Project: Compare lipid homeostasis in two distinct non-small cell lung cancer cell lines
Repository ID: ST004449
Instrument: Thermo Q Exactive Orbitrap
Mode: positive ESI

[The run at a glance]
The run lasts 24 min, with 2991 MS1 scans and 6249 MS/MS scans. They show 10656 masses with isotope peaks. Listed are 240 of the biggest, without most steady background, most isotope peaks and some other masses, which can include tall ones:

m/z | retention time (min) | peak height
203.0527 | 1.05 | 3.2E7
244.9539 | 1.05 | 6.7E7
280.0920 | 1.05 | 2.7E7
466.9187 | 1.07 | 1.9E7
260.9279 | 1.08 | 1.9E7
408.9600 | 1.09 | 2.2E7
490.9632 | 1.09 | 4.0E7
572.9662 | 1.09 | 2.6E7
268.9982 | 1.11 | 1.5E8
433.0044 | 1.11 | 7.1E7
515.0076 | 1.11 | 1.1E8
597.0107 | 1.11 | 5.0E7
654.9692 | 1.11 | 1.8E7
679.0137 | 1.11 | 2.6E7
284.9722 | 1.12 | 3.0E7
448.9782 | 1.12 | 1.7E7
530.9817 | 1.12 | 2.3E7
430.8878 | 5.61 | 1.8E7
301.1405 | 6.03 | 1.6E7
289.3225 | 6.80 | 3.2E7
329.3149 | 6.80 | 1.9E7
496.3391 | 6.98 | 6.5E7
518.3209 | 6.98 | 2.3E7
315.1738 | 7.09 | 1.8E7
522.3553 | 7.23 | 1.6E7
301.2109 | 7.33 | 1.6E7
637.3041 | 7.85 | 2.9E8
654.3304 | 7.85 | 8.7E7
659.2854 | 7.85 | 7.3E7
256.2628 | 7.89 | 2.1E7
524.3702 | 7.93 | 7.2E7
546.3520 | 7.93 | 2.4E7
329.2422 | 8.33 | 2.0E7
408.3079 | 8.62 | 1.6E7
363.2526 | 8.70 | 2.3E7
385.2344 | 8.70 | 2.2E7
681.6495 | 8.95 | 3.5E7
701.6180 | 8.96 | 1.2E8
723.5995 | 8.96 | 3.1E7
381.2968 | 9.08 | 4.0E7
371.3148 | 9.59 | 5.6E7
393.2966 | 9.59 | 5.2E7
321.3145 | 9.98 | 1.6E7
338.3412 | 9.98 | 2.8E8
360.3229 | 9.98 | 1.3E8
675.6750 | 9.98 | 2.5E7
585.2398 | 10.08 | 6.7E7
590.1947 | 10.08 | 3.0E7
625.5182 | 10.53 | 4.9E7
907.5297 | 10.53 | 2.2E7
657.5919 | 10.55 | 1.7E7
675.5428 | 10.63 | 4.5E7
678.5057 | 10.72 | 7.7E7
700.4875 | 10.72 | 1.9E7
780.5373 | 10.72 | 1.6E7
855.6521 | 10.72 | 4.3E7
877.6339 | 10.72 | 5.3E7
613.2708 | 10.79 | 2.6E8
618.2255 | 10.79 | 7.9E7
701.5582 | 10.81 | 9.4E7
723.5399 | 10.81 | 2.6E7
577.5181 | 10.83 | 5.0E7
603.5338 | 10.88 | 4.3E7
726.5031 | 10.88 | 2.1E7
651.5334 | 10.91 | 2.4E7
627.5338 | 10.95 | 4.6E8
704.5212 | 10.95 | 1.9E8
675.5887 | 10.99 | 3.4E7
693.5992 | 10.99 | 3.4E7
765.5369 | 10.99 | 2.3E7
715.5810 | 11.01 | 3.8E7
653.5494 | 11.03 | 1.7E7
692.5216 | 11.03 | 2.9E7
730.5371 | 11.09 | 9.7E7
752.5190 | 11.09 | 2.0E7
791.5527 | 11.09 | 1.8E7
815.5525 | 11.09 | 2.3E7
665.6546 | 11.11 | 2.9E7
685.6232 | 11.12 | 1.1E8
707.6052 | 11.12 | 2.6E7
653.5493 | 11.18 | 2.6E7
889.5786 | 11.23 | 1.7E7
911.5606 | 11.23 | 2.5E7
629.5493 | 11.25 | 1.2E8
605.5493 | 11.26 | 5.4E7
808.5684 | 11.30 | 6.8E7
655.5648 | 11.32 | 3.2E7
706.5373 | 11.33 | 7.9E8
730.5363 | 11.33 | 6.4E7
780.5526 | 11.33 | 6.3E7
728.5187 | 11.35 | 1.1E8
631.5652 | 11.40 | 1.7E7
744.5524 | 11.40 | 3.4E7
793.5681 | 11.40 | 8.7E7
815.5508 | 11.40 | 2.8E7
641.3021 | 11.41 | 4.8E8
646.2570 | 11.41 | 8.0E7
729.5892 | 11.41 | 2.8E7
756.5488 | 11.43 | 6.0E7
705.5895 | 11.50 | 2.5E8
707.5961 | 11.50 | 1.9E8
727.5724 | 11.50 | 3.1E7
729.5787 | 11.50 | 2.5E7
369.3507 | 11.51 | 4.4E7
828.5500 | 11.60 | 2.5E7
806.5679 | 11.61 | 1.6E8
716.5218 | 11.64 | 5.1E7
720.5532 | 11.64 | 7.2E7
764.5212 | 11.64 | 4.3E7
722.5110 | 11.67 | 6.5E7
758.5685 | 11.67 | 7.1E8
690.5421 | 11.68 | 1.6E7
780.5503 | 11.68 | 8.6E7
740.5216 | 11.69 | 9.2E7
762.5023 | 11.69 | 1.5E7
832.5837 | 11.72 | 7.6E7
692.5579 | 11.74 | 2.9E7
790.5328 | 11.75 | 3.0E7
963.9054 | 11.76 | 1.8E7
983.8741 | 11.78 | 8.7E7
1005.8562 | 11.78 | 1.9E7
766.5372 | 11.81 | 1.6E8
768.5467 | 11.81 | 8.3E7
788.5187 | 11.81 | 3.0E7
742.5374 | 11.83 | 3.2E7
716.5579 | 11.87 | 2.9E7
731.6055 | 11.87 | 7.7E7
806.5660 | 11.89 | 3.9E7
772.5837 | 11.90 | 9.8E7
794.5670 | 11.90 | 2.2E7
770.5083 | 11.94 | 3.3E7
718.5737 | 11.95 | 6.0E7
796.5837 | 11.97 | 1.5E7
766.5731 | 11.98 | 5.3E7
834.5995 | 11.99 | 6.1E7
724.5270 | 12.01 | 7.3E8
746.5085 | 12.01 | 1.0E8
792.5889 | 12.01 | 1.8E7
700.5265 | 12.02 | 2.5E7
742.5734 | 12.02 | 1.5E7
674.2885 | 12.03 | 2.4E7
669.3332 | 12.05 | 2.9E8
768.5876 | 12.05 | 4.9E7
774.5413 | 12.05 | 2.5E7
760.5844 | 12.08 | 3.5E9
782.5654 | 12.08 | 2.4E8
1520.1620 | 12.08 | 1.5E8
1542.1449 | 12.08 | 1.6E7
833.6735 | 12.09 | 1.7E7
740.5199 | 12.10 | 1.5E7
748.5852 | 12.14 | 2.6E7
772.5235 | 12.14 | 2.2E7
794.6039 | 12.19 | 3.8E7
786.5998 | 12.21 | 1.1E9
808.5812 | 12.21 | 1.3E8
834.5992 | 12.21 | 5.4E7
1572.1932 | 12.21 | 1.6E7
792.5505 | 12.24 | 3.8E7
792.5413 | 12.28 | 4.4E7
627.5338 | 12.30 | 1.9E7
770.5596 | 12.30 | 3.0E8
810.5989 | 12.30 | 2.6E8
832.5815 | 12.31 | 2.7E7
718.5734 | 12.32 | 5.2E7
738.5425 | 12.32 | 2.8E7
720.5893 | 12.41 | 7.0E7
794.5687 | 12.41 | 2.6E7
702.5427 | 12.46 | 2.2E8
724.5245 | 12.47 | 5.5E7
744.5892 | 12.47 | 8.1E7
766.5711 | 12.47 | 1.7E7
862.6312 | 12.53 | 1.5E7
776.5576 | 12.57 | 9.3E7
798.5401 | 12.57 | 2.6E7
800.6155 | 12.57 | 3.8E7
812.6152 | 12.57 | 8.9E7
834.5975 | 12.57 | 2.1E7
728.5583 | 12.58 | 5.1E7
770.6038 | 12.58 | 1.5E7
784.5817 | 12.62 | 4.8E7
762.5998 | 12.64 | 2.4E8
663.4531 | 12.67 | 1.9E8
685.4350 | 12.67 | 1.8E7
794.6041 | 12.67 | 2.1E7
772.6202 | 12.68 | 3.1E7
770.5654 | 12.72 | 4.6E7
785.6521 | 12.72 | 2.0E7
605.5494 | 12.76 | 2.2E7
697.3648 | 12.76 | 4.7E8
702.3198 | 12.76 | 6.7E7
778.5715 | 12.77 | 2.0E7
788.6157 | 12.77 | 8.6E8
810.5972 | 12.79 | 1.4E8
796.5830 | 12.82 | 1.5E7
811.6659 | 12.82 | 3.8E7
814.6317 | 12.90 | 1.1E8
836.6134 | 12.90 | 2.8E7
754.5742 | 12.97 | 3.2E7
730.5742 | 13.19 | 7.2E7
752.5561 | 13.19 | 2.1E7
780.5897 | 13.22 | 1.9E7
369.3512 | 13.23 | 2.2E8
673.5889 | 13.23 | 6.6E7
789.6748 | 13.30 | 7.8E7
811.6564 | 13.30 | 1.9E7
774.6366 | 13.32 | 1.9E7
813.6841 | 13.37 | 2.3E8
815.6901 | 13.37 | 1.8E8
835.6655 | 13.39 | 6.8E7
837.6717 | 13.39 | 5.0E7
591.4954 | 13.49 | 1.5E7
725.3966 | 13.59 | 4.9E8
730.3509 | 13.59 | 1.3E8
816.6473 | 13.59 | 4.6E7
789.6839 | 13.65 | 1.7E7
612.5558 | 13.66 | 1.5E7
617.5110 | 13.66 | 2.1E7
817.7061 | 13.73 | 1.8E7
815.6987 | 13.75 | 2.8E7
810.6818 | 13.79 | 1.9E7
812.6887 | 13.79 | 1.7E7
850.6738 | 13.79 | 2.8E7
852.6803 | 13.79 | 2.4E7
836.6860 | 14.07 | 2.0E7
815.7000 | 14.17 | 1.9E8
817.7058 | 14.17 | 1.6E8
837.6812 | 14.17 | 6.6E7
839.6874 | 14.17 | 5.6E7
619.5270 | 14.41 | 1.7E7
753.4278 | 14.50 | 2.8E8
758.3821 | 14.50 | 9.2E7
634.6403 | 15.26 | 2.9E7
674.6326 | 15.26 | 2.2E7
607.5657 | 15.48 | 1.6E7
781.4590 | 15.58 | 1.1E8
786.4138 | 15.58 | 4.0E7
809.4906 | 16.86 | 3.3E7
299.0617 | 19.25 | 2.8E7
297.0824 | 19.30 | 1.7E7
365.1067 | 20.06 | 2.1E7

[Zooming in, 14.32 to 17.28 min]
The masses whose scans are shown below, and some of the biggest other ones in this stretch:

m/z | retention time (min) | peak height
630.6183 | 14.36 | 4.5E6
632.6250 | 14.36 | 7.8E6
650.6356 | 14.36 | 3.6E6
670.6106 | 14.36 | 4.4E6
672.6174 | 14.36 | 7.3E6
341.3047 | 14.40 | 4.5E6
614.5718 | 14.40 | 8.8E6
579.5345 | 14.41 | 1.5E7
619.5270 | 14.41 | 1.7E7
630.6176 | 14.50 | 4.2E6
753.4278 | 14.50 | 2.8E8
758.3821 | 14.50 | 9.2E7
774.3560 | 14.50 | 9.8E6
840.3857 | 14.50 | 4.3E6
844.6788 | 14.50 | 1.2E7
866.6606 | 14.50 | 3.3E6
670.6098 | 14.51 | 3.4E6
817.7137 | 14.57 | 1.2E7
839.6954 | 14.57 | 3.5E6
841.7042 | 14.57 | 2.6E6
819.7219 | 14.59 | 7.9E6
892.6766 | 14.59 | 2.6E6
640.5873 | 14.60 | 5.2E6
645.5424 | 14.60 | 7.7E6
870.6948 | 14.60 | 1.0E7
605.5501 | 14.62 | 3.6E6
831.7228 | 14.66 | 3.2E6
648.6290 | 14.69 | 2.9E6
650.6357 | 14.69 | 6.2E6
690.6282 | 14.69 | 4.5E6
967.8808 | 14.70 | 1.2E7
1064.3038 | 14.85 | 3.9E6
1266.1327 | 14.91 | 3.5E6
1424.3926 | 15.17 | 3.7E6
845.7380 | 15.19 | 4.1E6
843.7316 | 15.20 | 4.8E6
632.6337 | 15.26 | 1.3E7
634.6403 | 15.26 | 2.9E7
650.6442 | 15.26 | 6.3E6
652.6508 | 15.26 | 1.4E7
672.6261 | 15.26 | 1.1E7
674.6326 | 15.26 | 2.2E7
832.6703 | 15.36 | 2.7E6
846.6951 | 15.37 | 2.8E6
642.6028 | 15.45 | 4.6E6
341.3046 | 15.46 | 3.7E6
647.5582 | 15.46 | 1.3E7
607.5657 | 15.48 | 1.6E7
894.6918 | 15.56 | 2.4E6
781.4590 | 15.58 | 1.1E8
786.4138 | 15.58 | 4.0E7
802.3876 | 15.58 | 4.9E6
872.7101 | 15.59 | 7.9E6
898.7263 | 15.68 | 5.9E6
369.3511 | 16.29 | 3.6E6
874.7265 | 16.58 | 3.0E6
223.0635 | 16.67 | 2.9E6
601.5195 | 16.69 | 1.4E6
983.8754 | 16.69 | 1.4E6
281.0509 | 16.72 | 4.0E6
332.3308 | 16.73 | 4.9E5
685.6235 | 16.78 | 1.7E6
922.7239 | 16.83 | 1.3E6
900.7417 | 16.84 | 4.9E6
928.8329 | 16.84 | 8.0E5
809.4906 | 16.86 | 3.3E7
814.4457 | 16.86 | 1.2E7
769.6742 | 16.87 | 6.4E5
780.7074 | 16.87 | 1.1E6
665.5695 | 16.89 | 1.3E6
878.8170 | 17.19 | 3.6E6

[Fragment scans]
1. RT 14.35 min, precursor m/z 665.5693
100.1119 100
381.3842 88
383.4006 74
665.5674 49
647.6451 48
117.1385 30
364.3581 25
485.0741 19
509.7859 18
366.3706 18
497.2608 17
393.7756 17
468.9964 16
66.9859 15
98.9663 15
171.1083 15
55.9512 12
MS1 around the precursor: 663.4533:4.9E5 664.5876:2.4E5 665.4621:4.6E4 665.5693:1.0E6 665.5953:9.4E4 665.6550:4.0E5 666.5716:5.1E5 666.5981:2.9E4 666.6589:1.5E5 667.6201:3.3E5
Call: By mass alone: 117.1385 C6H17N2+, 100.1119 C6H14N+. Formula: undetermined. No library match.

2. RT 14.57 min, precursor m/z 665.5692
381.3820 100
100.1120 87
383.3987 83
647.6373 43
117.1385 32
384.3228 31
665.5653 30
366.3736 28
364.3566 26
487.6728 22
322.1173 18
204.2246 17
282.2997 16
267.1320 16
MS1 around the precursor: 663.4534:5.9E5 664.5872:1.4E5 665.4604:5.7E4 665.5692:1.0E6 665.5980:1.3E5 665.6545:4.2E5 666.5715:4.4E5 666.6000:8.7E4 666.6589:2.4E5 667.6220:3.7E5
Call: By mass alone: 117.1385 C6H17N2+, 100.1120 C6H14N+. Formula: undetermined. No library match.

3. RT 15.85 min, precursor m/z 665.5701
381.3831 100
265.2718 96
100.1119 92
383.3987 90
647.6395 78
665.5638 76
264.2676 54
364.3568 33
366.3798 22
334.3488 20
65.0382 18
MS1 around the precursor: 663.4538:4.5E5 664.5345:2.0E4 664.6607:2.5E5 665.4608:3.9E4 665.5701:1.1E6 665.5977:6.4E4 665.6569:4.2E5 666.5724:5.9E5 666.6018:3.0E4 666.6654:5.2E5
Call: By mass alone: 100.1119 C6H14N+, 65.0382 C5H5+. Formula: undetermined. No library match.

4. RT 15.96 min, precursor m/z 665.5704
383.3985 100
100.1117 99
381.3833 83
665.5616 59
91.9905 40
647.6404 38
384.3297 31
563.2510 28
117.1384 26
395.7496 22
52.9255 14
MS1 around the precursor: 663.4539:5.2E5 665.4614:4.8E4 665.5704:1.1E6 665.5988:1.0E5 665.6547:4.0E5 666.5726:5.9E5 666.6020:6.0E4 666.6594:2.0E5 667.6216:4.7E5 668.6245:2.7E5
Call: By mass alone: 117.1384 C6H17N2+, 100.1117 C6H14N+. Formula: undetermined. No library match.

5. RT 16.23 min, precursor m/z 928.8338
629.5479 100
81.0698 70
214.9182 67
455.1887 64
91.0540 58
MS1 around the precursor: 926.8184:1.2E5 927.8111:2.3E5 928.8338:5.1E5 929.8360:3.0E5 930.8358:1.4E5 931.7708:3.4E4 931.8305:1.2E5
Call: C59H110NO6+; most likely C59H106O6 as [M+NH4]+. No structure assigned. Confidence 0.75.
Assigned peaks:
  81.0698 C6H9+
  91.0540 C7H7+
  629.5479 C41H73O4+

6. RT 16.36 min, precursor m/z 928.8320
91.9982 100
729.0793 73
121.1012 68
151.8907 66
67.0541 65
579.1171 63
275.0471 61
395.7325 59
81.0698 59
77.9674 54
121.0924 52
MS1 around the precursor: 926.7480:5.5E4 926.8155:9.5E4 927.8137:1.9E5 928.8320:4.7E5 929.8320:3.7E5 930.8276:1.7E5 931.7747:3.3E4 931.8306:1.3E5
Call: Ion formula probably C59H110NO6+.

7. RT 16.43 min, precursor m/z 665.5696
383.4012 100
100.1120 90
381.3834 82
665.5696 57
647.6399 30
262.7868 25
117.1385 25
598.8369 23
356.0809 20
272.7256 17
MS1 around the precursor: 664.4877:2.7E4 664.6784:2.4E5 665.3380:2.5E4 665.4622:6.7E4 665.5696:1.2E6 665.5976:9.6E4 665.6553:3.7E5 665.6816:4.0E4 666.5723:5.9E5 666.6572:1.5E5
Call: By mass alone: 117.1385 C6H17N2+, 100.1120 C6H14N+. Formula: undetermined. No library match.

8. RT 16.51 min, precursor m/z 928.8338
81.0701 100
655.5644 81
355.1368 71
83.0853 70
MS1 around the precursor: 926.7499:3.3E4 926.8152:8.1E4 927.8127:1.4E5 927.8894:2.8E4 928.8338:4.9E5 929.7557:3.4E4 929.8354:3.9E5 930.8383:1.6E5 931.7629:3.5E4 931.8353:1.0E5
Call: Ion formula probably C59H110NO6+.
Assigned peaks:
  81.0701 C6H9+
  83.0853 C6H11+
  655.5644 C43H75O4+

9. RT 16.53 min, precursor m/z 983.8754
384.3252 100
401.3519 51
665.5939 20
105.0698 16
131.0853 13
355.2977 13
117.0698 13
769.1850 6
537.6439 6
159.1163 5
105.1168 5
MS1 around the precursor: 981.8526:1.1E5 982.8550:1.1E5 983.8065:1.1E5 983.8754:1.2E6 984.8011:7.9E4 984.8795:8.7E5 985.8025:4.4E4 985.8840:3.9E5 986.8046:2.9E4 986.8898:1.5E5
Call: By mass alone: 131.0853 C10H11+, 117.0698 C9H9+, 105.0698 C8H9+. Formula: undetermined. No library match.

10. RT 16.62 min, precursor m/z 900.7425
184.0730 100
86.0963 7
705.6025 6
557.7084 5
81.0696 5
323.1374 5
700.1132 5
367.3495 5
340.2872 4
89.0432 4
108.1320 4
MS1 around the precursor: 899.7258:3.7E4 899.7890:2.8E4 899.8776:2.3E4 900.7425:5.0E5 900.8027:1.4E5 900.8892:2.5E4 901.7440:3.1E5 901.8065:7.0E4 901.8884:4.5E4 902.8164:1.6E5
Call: PC 44:1, C52H102NO8P, [M+H]+; phosphatidylcholine by its class-specific fragments.
Assigned peaks:
  81.0696 C6H9+
  86.0963 C5H12N+
  184.0730 C5H15NO4P+

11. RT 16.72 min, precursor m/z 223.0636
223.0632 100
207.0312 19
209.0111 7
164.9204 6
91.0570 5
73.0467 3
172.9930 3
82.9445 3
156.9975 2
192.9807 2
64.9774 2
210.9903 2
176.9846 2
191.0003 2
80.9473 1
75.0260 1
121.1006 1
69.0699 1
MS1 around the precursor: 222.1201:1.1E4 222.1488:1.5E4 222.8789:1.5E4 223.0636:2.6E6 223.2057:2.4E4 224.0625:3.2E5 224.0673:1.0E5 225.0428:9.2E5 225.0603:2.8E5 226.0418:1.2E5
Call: Reads as siloxane background ion. Confidence 0.95.

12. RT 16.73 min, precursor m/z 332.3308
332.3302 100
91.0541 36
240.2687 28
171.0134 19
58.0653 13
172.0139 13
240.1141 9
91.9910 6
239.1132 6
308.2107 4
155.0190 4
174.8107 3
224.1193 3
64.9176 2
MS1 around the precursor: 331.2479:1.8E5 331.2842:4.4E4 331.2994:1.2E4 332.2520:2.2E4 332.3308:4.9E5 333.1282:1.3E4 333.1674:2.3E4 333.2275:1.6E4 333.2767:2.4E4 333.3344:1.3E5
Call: [M]+ of C23H42N: Benzyl-dimethyl-tetradecylammonium, CCCCCCCCCCCCCC[N+](C)(C)Cc1ccccc1, or an isomer much like it. Confidence 0.98. Likely class: Benzene and substituted derivatives.
Structure candidates for C23H42N [M]+, most likely first:
  Benzyl-dimethyl-tetradecylammonium, CCCCCCCCCCCCCC[N+](C)(C)Cc1ccccc1 0.48
  something else 0.52
Assigned peaks:
  58.0653 C3H8N+
  91.0541 C7H7+
  240.2687 C16H34N+ loss of C7H8
  332.3302 precursor

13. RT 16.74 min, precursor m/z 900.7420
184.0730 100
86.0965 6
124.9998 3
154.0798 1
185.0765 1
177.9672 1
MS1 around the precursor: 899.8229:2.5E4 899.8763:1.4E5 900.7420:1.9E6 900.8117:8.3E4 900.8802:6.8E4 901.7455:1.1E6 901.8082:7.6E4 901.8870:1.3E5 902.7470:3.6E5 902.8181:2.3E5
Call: PC 44:1, C52H102NO8P, [M+H]+; phosphatidylcholine by its class-specific fragments. Only the total of carbons and double bonds is known.
Assigned peaks:
  86.0965 C5H12N+
  184.0730 C5H15NO4P+

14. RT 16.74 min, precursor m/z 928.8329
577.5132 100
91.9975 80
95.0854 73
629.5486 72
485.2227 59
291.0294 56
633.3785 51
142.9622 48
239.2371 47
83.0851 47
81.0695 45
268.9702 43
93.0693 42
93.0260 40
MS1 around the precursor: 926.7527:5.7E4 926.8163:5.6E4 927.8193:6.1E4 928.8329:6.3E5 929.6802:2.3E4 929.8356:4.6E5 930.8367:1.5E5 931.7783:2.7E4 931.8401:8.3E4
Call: Ion formula probably C59H110NO6+. Confidence 0.76.
Assigned peaks:
  81.0695 C6H9+
  83.0851 C6H11+
  93.0693 C7H9+
  95.0854 C7H11+
  239.2371 C16H31O+
  629.5486 C41H73O4+

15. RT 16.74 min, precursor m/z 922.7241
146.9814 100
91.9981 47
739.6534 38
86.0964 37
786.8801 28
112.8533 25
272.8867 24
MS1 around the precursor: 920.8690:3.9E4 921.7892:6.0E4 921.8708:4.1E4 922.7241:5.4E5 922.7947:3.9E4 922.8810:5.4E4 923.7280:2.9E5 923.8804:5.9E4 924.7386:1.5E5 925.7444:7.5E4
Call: Appears at about the same time as scan 10, and together they fit one molecule, C52H102NO8P, as [M+H]+ there and [M+Na]+ here. Lipid PC 44:1 (C52H102NO8P, [M+Na]+); chains and positions are not fixed. This ion alone may not settle the call. Confidence 0.93.
Assigned peaks:
  86.0964 C5H12N+
  91.9981 CH2NO4+
  146.9814 C2H5NaO4P+
  739.6534 C47H88NaO4+

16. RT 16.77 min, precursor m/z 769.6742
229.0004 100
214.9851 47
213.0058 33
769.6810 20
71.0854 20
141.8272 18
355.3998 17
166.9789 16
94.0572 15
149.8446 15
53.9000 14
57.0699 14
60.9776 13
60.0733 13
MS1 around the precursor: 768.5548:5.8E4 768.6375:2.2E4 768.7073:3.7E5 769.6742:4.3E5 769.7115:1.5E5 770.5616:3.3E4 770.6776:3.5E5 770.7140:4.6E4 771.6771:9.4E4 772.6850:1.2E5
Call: By mass alone: 71.0854 C5H11+, 57.0699 C4H9+. Formula: undetermined. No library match.

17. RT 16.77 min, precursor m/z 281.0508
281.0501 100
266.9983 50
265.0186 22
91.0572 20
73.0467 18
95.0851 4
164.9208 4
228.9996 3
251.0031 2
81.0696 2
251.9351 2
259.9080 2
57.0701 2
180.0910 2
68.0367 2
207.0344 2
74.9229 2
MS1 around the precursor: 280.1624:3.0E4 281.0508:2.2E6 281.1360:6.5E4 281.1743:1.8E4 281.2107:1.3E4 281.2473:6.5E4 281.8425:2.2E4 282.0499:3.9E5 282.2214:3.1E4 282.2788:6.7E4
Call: Reads as siloxane background ion. Confidence 0.95.

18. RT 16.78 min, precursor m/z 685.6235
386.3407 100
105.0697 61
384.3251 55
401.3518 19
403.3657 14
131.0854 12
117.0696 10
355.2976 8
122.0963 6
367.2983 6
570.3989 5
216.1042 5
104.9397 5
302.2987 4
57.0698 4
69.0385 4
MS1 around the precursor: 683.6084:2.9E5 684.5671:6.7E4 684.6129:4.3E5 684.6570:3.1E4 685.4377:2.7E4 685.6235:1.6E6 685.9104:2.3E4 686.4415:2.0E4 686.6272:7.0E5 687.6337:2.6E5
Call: Ion formula probably C44H81N2O3+. Confidence 0.67.
Structure candidates for C44H80N2O3 [M+H]+, most likely first:
  CCCCCCCCCCCCCCCCCC(=O)NCc1cccc(CNC(=O)CCCCCCCCCCC(O)CCCCCC)c1 0.15
  CCCCCCCCCCCCCCCCCC(=O)NCc1ccc(CNC(=O)CCCCCCCCCCC(O)CCCCCC)cc1 (in silico) 0.04
  something else 0.81
Assigned peaks:
  105.0697 C8H9+
  117.0696 C9H9+
  122.0963 C8H12N+
  131.0854 C10H11+
  355.2976 C25H39O+
  367.2983 C26H39O+
  384.3251 C26H42NO+
  386.3407 C26H44NO+
  401.3518 C26H45N2O+

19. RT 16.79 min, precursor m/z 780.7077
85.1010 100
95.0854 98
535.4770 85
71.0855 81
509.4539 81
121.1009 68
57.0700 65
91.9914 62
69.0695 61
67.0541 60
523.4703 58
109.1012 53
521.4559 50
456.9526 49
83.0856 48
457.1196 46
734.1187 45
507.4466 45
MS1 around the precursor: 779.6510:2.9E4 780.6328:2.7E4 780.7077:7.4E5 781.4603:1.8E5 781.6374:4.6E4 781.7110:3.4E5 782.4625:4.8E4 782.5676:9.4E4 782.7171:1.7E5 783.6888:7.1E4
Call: Level 3: TG 45:1 | C48H90O6 | [M+NH4]+.
Assigned peaks:
  57.0700 C4H9+
  67.0541 C5H7+
  69.0695 C5H9+
  71.0855 C5H11+
  83.0856 C6H11+
  85.1010 C6H13+
  95.0854 C7H11+
  109.1012 C8H13+
  121.1009 C9H13+
  509.4539 C32H61O4+
  521.4559 C33H61O4+
  523.4703 C33H63O4+

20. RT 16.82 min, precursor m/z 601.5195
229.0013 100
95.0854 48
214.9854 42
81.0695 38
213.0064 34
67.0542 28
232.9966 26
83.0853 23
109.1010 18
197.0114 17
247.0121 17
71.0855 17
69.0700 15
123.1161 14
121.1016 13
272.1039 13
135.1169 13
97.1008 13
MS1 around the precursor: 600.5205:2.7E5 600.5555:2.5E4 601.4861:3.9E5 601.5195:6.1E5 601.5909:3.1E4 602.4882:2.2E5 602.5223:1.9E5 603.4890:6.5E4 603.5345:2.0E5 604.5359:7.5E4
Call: By mass alone: 135.1169 C10H15+, 123.1161 C9H15+, 121.1016 C9H13+, 109.1010 C8H13+, 97.1008 C7H13+, 95.0854 C7H11+, 83.0853 C6H11+, 81.0695 C6H9+, 71.0855 C5H11+, 69.0700 C5H9+, 67.0542 C5H7+. Formula: undetermined. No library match.

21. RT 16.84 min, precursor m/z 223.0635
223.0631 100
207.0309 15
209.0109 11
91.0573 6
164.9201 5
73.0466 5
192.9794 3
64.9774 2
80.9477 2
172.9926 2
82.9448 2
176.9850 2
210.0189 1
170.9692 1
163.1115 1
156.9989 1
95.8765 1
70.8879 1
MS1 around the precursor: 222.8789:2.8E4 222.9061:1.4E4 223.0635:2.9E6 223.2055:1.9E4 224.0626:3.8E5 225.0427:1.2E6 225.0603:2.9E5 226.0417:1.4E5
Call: Reads as siloxane background ion. Confidence 0.95.

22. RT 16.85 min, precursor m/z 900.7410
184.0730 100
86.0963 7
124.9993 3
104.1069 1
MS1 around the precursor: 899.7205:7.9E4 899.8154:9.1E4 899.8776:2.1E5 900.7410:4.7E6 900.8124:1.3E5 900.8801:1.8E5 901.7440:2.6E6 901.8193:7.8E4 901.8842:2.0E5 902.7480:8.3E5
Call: C52H103NO8P+; most likely C52H102NO8P as [M+H]+. No structure assigned. Confidence 1.00. Likely class: Glycerophospholipids.
Assigned peaks:
  86.0963 C5H12N+
  184.0730 C5H15NO4P+

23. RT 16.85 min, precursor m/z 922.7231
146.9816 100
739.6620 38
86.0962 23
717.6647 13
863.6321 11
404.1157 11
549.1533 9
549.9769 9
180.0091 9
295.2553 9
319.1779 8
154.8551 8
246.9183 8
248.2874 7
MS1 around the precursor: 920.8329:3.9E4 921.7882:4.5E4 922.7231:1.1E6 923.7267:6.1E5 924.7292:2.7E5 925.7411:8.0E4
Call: This mass peaks at the same time as that of scan 10, and together they fit one molecule, C52H102NO8P, as [M+H]+ there and [M+Na]+ here. Lipid PC 44:1 (C52H102NO8P, [M+Na]+); chains and positions are not fixed. This ion alone may not settle the call. Confidence 0.93.
Assigned peaks:
  86.0962 C5H12N+
  146.9816 C2H5NaO4P+

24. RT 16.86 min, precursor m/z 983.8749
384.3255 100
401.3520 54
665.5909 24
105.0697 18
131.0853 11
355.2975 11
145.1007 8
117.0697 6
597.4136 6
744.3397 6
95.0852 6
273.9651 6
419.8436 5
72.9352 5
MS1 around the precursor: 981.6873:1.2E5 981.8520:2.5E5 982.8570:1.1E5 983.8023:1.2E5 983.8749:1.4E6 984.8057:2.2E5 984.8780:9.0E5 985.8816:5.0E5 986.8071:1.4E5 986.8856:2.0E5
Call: By mass alone: 145.1007 C11H13+, 131.0853 C10H11+, 117.0697 C9H9+, 105.0697 C8H9+, 95.0852 C7H11+. Formula: undetermined. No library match.

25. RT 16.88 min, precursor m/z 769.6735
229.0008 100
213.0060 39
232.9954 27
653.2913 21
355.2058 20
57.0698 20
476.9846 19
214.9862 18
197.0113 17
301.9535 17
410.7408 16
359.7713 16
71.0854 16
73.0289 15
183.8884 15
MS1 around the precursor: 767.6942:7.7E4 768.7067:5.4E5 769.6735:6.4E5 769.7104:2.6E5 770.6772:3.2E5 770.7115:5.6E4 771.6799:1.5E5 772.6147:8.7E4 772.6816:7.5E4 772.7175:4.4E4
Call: By mass alone: 73.0289 C3H5O2+, 71.0854 C5H11+, 57.0698 C4H9+. Formula: undetermined. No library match.

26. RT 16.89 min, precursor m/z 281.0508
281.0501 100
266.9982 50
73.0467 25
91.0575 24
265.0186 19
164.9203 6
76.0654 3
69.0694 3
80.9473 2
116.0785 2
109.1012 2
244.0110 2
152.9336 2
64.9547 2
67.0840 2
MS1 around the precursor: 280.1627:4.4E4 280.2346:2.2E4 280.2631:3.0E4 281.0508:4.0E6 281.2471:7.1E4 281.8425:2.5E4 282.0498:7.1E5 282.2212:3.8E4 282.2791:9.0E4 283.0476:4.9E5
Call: Reads as siloxane background ion. Confidence 0.95.

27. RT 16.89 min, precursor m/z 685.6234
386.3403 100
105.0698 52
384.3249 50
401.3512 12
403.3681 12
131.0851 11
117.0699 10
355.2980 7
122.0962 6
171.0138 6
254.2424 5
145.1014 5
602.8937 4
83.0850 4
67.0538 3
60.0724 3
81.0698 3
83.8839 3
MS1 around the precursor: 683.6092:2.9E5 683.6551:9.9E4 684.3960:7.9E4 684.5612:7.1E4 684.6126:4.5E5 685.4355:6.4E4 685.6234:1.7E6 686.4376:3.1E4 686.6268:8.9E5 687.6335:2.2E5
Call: C44H81N2O3+; most likely C44H80N2O3 as [M+H]+. No structure assigned. Confidence 0.82.
Assigned peaks:
  105.0698 C8H9+
  117.0699 C9H9+
  122.0962 C8H12N+
  131.0851 C10H11+
  145.1014 C11H13+
  355.2980 C25H39O+
  384.3249 C26H42NO+
  386.3403 C26H44NO+
  401.3512 C26H45N2O+
  403.3681 C26H47N2O+

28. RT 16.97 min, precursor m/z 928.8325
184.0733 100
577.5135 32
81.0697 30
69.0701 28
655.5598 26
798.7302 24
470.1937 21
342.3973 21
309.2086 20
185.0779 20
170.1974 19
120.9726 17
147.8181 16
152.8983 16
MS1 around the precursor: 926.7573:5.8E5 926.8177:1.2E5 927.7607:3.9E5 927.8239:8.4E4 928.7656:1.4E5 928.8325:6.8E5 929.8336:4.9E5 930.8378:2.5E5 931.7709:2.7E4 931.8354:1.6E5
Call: By mass alone: 81.0697 C6H9+, 69.0701 C5H9+. Formula: undetermined. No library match.

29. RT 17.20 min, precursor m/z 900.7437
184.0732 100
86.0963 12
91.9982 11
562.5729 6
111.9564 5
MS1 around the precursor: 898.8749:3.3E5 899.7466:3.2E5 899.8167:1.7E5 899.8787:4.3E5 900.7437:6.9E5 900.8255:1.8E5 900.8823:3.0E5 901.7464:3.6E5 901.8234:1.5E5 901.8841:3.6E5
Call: Lipid: PC 44:1 (C52H102NO8P, [M+H]+).
Assigned peaks:
  86.0963 C5H12N+
  91.9982 CH2NO4+
  184.0732 C5H15NO4P+

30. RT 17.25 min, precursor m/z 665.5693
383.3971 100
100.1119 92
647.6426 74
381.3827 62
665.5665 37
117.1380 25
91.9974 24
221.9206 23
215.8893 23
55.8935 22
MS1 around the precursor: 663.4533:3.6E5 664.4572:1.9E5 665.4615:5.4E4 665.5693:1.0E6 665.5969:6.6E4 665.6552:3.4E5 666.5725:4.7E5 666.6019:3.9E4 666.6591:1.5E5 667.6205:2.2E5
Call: By mass alone: 117.1380 C6H17N2+, 100.1119 C6H14N+. Formula: undetermined. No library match.

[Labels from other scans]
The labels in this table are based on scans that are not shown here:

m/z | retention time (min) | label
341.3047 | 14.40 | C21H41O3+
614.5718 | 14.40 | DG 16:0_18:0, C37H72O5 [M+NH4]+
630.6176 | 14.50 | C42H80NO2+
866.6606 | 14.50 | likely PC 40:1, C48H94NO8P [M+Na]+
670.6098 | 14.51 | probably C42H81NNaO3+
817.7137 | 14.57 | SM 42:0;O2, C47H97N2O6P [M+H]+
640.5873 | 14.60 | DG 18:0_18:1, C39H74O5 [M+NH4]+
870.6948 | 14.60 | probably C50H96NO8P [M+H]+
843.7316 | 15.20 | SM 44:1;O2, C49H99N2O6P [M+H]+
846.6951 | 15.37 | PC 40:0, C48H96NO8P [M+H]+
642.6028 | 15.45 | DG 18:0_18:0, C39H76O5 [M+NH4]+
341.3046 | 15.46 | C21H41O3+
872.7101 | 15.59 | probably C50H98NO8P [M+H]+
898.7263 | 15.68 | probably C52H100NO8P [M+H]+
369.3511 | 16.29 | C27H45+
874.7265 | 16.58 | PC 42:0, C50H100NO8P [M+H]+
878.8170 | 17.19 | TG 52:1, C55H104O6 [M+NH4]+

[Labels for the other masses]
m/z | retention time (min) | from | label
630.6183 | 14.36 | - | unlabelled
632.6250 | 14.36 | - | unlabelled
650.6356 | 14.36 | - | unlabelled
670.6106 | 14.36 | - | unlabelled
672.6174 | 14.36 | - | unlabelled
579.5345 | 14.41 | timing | probably [M+H-H2O]+ of the molecule that gives 614.5718 (DG 16:0_18:0)
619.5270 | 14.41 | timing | probably [M+Na]+ of the molecule that gives 614.5718 (DG 16:0_18:0)
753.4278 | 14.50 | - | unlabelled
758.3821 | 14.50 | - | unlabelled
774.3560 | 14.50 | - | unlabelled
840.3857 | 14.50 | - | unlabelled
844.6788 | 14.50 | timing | probably [M+H]+ of the molecule that gives 866.6606 (likely PC 40:1)
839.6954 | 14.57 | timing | probably [M+Na]+ of the molecule that gives 817.7137 (SM 42:0;O2)
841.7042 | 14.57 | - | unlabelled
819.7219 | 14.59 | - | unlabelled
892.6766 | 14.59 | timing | probably [M+Na]+ of the molecule that gives 870.6948 (C50H96NO8P)
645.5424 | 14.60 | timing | probably [M+Na]+ of the molecule that gives 640.5873 (DG 18:0_18:1)
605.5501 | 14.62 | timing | probably [M+H-H2O]+ of the molecule that gives 640.5873 (DG 18:0_18:1)
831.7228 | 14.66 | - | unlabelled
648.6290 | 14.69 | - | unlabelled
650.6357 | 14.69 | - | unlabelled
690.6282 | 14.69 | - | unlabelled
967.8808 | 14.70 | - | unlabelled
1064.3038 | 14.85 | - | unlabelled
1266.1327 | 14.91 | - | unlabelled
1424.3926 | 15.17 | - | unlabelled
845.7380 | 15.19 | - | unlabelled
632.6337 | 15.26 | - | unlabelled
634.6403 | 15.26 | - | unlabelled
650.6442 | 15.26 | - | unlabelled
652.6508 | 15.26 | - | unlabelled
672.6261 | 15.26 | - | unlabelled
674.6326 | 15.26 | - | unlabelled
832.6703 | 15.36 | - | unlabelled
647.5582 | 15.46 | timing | probably [M+Na]+ of the molecule that gives 642.6028 (DG 18:0_18:0)
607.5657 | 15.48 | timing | probably [M+H-H2O]+ of the molecule that gives 642.6028 (DG 18:0_18:0)
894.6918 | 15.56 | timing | probably [M+Na]+ of the molecule that gives 872.7101 (C50H98NO8P)
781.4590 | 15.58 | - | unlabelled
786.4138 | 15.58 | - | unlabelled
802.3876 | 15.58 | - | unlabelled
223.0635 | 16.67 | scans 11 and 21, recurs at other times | probably a siloxane background ion (perhaps background, or a peak's tail)
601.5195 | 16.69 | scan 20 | unlabelled
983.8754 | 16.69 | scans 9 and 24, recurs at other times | unlabelled (perhaps background, or a peak's tail)
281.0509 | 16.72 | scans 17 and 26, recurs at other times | probably a siloxane background ion (perhaps background, or a peak's tail)
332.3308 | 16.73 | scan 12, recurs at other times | Benzyl-dimethyl-tetradecylammonium or an isomer, C23H42N [M]+, usually a lab contaminant (perhaps background, or a peak's tail)
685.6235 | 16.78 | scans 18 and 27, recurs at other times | probably C44H80N2O3 [M+H]+ (perhaps background, or a peak's tail)
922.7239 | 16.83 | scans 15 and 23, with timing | probably [M+Na]+ of the molecule that gives 900.7417 (PC 44:1)
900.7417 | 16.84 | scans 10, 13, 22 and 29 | PC 44:1, C52H102NO8P [M+H]+
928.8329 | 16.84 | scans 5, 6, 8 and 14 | probably C59H106O6 [M+NH4]+
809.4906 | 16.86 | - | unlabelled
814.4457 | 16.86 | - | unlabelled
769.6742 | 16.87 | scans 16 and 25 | unlabelled
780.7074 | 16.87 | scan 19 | TG 45:1, C48H90O6 [M+NH4]+
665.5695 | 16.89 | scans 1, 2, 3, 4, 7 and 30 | unlabelled

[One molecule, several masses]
- At 14.40 min, 3 masses probably come from one molecule, DG 16:0_18:0 (C37H72O5): 614.5718 [M+NH4]+, 619.5270 [M+Na]+ and 579.5345 [M+H-H2O]+.
- At 14.50 min, 2 masses probably come from one molecule, likely PC 40:1 (C48H94NO8P): 866.6606 [M+Na]+ and 844.6788 [M+H]+.
- At 14.57 min, 2 masses probably come from one molecule, SM 42:0;O2 (C47H97N2O6P): 817.7137 [M+H]+ and 839.6954 [M+Na]+.
- At 14.60 min, 3 masses probably come from one molecule, DG 18:0_18:1 (C39H74O5): 640.5873 [M+NH4]+, 645.5424 [M+Na]+ and 605.5501 [M+H-H2O]+.
- At 14.60 min, 2 masses probably come from one molecule, C50H96NO8P: 870.6948 [M+H]+ and 892.6766 [M+Na]+.
- At 15.45 min, 3 masses probably come from one molecule, DG 18:0_18:0 (C39H76O5): 642.6028 [M+NH4]+, 647.5582 [M+Na]+ and 607.5657 [M+H-H2O]+.
- At 15.59 min, 2 masses probably come from one molecule, C50H98NO8P: 872.7101 [M+H]+ and 894.6918 [M+Na]+.
- At 16.84 min, 2 masses probably come from one molecule, PC 44:1 (C52H102NO8P): 900.7417 [M+H]+ and 922.7239 [M+Na]+.